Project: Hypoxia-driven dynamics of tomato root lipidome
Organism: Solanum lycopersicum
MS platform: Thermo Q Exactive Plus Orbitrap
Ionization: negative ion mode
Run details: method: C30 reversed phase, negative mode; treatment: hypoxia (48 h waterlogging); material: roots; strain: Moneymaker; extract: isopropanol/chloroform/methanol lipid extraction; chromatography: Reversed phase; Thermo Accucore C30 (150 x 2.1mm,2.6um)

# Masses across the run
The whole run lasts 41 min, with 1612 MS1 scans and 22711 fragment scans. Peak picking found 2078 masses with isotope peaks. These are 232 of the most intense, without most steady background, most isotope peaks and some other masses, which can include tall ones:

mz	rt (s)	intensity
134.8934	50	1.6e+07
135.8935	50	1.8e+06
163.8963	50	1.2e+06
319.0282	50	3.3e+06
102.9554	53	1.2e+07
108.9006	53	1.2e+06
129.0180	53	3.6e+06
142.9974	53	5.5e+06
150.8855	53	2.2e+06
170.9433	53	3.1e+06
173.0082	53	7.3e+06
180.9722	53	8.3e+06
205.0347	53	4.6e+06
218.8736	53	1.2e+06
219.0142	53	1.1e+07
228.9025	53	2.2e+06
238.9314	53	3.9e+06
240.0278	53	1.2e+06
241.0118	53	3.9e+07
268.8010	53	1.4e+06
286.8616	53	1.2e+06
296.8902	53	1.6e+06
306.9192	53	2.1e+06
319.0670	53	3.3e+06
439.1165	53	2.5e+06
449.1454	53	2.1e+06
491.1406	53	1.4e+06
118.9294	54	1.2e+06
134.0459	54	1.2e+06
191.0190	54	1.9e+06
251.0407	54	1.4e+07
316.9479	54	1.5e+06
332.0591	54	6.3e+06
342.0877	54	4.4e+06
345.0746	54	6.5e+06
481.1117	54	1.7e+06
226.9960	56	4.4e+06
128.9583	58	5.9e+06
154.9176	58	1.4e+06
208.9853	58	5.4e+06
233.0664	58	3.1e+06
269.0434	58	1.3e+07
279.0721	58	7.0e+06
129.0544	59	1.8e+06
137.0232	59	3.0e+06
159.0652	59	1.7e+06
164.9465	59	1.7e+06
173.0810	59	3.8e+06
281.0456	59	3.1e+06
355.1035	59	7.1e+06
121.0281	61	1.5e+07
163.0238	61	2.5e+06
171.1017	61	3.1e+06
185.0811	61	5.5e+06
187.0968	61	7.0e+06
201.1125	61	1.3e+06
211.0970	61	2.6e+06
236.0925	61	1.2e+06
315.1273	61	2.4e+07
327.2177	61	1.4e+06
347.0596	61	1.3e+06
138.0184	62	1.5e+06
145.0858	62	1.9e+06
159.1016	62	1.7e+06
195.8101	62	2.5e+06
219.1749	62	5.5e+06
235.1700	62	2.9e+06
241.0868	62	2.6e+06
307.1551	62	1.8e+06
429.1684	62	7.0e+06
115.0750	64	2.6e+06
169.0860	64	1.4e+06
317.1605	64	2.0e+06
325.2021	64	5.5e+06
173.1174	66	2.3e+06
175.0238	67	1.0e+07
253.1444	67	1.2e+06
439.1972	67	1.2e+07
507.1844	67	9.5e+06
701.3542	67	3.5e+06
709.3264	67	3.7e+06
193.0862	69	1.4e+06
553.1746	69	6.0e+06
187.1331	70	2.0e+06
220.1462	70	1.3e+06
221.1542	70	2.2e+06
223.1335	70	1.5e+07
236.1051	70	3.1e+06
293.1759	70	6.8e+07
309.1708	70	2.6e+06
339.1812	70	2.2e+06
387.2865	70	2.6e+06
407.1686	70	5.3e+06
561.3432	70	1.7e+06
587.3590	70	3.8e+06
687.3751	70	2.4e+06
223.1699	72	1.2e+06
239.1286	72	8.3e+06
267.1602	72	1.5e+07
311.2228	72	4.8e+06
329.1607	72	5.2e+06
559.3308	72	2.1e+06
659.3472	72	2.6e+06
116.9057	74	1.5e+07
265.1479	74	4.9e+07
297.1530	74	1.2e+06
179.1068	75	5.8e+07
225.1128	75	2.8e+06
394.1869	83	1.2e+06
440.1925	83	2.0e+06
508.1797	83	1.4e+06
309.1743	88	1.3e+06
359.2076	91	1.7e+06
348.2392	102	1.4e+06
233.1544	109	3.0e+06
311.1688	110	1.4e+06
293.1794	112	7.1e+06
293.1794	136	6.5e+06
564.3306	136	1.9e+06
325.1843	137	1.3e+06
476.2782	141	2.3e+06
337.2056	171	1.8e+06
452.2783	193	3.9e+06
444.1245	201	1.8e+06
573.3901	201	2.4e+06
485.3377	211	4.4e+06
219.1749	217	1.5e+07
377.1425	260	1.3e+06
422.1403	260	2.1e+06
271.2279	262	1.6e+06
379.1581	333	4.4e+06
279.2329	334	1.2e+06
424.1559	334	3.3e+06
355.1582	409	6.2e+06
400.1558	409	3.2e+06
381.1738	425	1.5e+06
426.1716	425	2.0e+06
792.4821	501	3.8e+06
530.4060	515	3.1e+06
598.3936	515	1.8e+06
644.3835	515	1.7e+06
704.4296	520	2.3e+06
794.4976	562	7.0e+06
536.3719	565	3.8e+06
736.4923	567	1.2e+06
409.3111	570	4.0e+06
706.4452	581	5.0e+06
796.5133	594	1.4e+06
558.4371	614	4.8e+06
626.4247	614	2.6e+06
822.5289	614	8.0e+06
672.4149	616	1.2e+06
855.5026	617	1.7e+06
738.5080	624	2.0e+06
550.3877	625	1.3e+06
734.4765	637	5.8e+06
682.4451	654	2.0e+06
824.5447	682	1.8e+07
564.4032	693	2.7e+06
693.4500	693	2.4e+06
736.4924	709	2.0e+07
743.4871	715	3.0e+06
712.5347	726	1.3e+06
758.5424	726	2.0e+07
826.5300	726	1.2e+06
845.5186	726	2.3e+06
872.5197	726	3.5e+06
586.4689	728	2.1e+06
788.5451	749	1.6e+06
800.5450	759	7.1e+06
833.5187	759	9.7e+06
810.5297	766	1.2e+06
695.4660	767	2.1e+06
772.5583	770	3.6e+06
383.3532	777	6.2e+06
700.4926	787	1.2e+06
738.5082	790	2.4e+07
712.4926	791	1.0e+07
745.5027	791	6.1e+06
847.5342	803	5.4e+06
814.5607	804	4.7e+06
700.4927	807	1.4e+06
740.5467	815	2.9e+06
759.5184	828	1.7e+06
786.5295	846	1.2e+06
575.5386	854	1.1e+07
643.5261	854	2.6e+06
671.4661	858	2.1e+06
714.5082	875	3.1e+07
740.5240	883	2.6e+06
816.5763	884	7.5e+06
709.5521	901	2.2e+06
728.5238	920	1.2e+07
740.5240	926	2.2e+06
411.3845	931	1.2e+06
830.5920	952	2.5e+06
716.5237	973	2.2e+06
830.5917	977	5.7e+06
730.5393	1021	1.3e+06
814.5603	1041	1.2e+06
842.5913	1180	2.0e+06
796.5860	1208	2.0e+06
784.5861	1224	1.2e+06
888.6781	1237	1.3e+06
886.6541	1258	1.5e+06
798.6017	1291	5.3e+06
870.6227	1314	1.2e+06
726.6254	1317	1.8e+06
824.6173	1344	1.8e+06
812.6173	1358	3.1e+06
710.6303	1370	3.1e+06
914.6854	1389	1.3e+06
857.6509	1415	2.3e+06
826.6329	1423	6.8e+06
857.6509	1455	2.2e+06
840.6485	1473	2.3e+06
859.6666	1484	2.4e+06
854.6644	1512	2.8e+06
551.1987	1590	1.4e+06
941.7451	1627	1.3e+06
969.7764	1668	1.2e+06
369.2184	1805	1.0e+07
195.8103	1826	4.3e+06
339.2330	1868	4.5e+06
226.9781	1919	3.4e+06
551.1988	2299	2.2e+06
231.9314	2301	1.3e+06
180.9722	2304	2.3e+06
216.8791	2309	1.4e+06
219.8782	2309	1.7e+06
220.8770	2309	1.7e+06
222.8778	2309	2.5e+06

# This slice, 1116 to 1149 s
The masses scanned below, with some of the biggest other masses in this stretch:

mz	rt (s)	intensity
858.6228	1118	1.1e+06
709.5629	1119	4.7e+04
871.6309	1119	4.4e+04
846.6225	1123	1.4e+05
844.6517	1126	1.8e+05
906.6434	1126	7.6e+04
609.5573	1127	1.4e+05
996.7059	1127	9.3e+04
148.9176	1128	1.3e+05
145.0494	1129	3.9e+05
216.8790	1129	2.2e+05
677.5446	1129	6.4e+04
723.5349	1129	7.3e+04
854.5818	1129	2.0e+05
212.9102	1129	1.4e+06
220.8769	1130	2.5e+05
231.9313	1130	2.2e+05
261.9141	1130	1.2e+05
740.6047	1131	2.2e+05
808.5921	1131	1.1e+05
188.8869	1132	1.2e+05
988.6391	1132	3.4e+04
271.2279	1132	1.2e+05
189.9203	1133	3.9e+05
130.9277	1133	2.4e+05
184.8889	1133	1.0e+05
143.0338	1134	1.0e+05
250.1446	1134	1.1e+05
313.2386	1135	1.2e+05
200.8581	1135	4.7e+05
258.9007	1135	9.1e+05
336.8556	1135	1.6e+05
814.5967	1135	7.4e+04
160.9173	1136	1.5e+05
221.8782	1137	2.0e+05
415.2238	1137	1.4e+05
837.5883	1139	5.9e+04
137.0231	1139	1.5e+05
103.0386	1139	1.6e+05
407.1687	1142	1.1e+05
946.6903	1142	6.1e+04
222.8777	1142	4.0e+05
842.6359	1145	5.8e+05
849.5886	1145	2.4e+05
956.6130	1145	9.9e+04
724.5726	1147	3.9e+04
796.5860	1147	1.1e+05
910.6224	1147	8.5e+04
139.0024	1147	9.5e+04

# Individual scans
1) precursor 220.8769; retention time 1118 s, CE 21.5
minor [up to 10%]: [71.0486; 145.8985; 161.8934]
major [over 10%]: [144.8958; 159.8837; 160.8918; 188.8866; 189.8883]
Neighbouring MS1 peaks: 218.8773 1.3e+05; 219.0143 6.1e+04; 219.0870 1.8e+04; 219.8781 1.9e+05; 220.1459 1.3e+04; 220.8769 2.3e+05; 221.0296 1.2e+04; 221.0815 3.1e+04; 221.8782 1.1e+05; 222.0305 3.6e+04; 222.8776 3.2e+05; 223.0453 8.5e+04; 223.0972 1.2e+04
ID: Reads as inorganic or metal-containing ion.

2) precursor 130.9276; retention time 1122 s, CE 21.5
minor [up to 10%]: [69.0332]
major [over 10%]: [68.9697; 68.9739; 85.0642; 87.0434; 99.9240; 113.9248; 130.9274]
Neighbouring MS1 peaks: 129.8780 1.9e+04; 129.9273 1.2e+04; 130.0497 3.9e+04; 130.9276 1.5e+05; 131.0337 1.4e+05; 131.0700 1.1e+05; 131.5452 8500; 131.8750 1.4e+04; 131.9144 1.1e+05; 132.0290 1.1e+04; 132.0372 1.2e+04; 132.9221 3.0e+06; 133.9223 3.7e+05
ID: Reads as inorganic or metal-containing ion. The spectrum may be mixed.

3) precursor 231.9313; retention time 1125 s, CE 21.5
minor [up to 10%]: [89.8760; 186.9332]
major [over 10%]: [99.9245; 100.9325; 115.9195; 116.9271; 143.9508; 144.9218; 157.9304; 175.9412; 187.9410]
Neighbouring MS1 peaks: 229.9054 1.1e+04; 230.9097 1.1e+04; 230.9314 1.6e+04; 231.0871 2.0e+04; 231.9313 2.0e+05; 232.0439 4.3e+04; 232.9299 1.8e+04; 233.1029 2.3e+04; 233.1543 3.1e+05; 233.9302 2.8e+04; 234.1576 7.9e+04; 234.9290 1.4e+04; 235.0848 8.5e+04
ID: Reads as inorganic or metal-containing ion.

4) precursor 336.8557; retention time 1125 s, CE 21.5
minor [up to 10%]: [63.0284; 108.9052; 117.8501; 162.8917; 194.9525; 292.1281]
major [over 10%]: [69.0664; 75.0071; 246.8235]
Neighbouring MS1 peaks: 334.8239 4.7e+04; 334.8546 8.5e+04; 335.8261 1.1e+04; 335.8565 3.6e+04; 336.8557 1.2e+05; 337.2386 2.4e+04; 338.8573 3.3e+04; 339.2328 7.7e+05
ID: Reads as inorganic or metal-containing ion. A better scan would help confirm this.

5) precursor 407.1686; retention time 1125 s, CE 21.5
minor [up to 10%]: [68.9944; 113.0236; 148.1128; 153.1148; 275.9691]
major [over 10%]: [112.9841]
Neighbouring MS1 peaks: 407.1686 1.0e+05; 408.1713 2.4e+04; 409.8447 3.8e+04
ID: No confident match or formula.

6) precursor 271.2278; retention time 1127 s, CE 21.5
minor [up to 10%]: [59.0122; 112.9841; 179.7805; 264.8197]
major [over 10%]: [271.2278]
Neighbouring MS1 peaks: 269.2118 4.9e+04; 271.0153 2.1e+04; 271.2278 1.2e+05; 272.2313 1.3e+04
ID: Best ion formula, uncertain: C16H31O3-.

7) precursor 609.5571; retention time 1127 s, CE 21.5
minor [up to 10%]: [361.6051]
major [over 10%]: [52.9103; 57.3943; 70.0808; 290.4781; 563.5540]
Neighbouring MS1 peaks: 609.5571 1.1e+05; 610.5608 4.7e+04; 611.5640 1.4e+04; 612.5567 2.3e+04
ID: Best ion formula, uncertain: C37H73N2O4-. Much of the strong signal is not assigned to this ion.

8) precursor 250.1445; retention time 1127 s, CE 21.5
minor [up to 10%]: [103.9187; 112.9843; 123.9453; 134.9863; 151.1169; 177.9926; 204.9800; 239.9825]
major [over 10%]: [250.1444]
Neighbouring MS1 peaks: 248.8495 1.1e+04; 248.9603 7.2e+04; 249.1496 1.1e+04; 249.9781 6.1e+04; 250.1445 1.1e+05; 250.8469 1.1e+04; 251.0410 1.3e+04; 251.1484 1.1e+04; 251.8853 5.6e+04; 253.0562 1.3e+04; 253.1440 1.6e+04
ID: Reads as inorganic or metal-containing ion.

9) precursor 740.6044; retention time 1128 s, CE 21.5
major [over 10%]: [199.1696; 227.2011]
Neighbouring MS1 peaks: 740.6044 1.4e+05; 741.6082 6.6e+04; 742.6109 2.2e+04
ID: Best ion formula, uncertain: C43H82NO8-.
Structure candidates for C42H81NO6 [M+HCOO]-, most likely first:
- 2-[bis(2-dodecanoyloxyethyl)amino]ethyl dodecanoate, CCCCCCCCCCCC(=O)OCCN(CCOC(=O)CCCCCCCCCCC)CCOC(=O)CCCCCCCCCCC 46%
- not listed 54%
Peak formulas, by exact mass:
- 227.2011 C14H27O2-
- 199.1696 C12H23O2-

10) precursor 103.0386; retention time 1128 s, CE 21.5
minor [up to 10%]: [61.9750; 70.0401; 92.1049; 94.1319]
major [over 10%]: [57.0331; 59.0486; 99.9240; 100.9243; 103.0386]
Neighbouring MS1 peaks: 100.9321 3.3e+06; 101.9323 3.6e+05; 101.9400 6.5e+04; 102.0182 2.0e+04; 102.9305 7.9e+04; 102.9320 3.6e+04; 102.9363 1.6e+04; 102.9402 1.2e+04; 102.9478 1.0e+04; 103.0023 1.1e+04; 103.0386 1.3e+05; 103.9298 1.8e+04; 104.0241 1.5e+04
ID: Mass differences fit CH2O2 to 57.0331. The spectrum may be mixed.

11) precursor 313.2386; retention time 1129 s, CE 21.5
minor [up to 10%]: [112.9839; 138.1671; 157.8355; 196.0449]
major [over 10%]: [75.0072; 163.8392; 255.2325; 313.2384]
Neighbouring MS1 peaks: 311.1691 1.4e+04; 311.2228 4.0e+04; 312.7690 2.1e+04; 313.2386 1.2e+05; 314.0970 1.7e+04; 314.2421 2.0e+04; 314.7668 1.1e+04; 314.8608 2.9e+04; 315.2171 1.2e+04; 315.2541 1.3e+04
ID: Ion C18H33O4-, likely [M-H]- of C18H34O4; structure open. Much of the strong signal is not assigned to this ion.

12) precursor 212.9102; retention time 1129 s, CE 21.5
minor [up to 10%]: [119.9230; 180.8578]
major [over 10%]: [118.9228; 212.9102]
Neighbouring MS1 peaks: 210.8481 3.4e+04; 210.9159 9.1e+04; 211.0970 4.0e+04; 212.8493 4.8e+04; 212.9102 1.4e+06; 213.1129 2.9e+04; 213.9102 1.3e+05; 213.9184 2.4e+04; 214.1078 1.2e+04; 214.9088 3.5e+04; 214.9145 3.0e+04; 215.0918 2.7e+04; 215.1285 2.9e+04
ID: Reads as inorganic or metal-containing ion.

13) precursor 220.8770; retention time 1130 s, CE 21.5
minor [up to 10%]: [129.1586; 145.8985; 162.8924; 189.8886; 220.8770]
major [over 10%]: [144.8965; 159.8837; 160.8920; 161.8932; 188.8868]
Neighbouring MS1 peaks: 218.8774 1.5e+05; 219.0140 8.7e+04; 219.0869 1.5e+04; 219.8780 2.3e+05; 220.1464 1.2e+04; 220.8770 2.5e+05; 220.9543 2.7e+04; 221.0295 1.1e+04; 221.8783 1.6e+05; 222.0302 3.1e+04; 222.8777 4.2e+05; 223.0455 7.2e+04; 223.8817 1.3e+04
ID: Reads as inorganic or metal-containing ion.

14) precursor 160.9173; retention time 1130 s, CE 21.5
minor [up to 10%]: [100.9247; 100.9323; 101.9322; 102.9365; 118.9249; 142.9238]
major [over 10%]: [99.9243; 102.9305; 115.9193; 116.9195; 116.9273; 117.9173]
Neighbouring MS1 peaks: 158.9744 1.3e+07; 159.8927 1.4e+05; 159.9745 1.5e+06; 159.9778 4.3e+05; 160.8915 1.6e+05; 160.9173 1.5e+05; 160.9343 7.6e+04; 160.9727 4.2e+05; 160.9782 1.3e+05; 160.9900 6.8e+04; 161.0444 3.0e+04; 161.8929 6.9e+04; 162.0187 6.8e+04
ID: Reads as inorganic or metal-containing ion. The spectrum may be mixed.

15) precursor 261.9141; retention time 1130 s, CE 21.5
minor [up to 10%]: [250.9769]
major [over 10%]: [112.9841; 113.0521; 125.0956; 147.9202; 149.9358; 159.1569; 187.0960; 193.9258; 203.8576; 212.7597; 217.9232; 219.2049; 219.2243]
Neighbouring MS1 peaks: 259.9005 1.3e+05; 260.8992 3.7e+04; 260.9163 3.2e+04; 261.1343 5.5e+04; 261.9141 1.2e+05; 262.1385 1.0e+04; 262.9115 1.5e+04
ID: Reads as inorganic or metal-containing ion.

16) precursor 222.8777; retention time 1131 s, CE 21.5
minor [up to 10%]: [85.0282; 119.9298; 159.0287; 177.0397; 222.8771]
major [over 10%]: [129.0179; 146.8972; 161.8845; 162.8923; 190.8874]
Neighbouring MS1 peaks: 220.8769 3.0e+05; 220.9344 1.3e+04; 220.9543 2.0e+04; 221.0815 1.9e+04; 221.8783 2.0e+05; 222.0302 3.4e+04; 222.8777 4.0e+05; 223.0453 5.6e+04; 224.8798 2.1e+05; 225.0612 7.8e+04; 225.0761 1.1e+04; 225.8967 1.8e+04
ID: Reads as inorganic or metal-containing ion.

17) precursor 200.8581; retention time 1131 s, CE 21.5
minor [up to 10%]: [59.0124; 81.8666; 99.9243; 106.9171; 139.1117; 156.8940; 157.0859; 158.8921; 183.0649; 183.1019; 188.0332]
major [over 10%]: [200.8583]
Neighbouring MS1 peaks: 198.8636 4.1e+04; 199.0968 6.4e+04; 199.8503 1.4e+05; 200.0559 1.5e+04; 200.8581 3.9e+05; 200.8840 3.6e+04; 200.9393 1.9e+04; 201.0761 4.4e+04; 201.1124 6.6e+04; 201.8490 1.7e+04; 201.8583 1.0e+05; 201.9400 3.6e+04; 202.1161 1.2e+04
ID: Reads as inorganic or metal-containing ion.

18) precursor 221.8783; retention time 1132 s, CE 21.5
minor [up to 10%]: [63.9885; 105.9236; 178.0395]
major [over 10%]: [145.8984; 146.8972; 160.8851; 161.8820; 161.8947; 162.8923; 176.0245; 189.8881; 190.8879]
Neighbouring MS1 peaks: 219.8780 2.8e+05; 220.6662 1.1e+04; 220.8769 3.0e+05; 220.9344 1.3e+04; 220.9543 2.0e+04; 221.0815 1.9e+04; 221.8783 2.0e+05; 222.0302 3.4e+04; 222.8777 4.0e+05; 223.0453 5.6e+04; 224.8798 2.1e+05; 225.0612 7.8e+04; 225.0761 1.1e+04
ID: Reads as inorganic or metal-containing ion.

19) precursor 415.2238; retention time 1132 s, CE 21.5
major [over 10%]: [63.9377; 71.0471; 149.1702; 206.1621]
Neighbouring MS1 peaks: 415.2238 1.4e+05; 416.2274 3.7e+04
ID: Best ion formula, uncertain: C23H31N2O5-. Much of the strong signal is not assigned to this ion.

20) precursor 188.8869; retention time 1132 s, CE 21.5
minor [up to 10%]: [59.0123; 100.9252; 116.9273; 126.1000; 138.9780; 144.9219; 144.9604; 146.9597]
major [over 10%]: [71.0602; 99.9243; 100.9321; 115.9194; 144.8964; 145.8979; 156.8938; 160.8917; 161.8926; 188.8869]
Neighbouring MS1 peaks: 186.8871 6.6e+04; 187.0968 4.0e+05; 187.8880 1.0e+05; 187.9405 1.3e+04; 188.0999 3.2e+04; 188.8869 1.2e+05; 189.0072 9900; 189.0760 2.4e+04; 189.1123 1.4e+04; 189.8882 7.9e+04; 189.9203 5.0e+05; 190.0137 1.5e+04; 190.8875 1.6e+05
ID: Reads as inorganic or metal-containing ion.

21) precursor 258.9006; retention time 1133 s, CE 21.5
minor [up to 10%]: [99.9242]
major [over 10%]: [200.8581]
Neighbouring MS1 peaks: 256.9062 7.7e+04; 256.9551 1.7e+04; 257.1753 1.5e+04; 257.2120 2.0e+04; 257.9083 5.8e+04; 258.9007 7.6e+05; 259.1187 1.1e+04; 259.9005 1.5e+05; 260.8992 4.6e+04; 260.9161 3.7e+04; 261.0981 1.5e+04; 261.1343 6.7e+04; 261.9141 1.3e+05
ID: Reads as inorganic or metal-containing ion. A better scan would help confirm this.

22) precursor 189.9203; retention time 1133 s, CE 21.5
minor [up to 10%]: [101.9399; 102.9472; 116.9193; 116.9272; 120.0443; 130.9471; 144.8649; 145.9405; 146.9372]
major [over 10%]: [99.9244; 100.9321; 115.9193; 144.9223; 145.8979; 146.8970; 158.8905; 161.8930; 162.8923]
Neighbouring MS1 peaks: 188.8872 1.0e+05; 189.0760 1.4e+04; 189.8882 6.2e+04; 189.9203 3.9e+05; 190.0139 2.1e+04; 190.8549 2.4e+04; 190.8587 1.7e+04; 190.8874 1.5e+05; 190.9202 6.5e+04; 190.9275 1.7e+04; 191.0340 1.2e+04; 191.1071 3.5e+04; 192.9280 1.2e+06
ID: Reads as inorganic or metal-containing ion.

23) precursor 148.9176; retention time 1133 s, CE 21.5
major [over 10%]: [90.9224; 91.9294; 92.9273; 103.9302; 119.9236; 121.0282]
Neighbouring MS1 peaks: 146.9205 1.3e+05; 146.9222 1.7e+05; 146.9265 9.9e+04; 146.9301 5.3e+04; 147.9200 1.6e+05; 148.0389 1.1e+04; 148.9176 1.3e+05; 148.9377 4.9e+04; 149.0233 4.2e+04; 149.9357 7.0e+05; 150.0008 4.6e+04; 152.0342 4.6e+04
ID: Reads as inorganic or metal-containing ion.

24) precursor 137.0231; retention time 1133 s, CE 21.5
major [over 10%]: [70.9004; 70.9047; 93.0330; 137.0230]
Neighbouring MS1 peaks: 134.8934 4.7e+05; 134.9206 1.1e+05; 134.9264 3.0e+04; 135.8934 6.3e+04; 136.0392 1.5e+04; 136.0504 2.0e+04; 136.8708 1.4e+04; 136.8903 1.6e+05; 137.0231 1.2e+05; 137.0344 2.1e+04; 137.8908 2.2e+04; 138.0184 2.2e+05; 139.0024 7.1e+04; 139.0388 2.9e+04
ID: Reads as inorganic or metal-containing ion. A better scan would help confirm this. The spectrum may be mixed.

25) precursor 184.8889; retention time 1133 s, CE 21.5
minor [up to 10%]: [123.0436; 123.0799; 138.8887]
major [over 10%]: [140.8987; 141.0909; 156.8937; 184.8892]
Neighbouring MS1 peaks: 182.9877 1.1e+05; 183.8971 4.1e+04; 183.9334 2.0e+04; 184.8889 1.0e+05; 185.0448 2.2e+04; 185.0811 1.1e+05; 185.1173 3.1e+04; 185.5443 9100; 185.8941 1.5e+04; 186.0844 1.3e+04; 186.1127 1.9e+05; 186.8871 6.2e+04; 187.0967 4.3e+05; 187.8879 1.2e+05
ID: Mass differences fit CO to 156.8937, CO2 to 140.8987. The spectrum may be mixed.

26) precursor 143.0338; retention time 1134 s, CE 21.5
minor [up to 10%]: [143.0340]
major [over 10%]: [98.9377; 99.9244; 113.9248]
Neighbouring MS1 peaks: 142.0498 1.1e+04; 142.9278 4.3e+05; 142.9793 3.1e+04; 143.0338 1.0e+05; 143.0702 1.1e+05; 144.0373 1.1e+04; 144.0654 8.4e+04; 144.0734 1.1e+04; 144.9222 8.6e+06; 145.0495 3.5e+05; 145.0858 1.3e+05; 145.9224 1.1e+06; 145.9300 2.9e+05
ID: Reads as inorganic or metal-containing ion. The spectrum may be mixed.

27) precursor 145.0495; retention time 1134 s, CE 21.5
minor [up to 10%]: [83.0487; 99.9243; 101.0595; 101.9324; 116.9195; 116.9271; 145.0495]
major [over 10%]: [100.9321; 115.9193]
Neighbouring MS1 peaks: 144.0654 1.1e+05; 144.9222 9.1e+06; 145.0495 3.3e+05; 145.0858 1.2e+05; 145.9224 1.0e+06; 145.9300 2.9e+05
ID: Reads as inorganic or metal-containing ion. The spectrum may be mixed.

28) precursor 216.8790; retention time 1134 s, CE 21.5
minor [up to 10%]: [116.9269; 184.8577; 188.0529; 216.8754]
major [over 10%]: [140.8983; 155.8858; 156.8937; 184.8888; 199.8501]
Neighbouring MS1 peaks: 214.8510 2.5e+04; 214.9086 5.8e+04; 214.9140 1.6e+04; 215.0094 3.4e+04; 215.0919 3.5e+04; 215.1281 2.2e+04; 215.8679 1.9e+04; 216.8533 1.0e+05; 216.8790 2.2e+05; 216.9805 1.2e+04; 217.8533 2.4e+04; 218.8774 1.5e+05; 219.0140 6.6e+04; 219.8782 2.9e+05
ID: Reads as inorganic or metal-containing ion.

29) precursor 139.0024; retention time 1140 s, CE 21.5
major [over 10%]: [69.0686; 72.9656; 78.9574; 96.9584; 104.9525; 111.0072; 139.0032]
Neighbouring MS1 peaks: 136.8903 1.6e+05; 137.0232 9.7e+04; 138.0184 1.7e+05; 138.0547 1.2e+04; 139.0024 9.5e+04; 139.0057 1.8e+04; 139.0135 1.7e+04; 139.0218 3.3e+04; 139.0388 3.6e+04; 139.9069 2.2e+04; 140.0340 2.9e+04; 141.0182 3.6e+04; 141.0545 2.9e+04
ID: Best ion formula, uncertain: C6H3O4-. The spectrum may be mixed.

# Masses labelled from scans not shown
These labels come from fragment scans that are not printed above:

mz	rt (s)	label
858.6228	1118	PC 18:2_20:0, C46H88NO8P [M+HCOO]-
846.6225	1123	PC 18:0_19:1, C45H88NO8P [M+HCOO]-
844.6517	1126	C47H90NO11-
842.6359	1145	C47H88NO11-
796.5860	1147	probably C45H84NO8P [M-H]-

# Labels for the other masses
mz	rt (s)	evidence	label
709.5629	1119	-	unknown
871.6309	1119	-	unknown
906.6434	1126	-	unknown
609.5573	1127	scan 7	tentatively C37H73N2O4- (the spectrum may be mixed)
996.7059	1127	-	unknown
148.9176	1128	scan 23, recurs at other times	probably an inorganic or metal-containing ion (perhaps background, or a peak's tail)
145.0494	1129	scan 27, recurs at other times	probably an inorganic or metal-containing ion (perhaps background, or a peak's tail)
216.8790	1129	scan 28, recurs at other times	probably an inorganic or metal-containing ion (perhaps background, or a peak's tail)
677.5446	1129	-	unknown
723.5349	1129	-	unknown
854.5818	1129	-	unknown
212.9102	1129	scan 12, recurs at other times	probably an inorganic or metal-containing ion (perhaps background, or a peak's tail)
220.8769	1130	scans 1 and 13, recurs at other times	probably an inorganic or metal-containing ion (perhaps background, or a peak's tail)
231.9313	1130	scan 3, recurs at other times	probably an inorganic or metal-containing ion (perhaps background, or a peak's tail)
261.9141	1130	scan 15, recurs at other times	probably an inorganic or metal-containing ion (perhaps background, or a peak's tail)
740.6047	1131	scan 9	tentatively C43H82NO8-
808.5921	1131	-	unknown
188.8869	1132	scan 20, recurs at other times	probably an inorganic or metal-containing ion (perhaps background, or a peak's tail)
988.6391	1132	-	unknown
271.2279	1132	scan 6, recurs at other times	tentatively C16H31O3- (perhaps background, or a peak's tail)
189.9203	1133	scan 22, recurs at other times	probably an inorganic or metal-containing ion (perhaps background, or a peak's tail)
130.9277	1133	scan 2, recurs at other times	probably an inorganic or metal-containing ion (perhaps background, or a peak's tail)
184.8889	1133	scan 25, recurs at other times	unknown (perhaps background, or a peak's tail)
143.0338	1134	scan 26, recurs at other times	probably an inorganic or metal-containing ion (perhaps background, or a peak's tail)
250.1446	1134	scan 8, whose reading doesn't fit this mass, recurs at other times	unknown (perhaps background, or a peak's tail)
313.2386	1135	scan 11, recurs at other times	probably C18H34O4 [M-H]- (the spectrum may be mixed) (perhaps background, or a peak's tail)
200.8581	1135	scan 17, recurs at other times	probably an inorganic or metal-containing ion (perhaps background, or a peak's tail)
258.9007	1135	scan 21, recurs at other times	probably an inorganic or metal-containing ion (perhaps background, or a peak's tail)
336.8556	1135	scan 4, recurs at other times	probably an inorganic or metal-containing ion (perhaps background, or a peak's tail)
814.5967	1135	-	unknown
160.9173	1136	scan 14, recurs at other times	probably an inorganic or metal-containing ion (perhaps background, or a peak's tail)
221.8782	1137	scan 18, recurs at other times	probably an inorganic or metal-containing ion (perhaps background, or a peak's tail)
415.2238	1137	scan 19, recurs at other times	tentatively C23H31N2O5- (the spectrum may be mixed) (perhaps background, or a peak's tail)
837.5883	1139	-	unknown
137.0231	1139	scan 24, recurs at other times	probably an inorganic or metal-containing ion (perhaps background, or a peak's tail)
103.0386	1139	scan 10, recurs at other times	unknown (perhaps background, or a peak's tail)
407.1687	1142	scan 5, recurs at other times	unknown (perhaps background, or a peak's tail)
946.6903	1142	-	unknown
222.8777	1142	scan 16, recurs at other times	probably an inorganic or metal-containing ion (perhaps background, or a peak's tail)
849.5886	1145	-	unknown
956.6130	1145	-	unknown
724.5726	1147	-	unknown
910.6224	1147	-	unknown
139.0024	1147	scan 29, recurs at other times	tentatively C6H3O4- (the spectrum may be mixed) (perhaps background, or a peak's tail)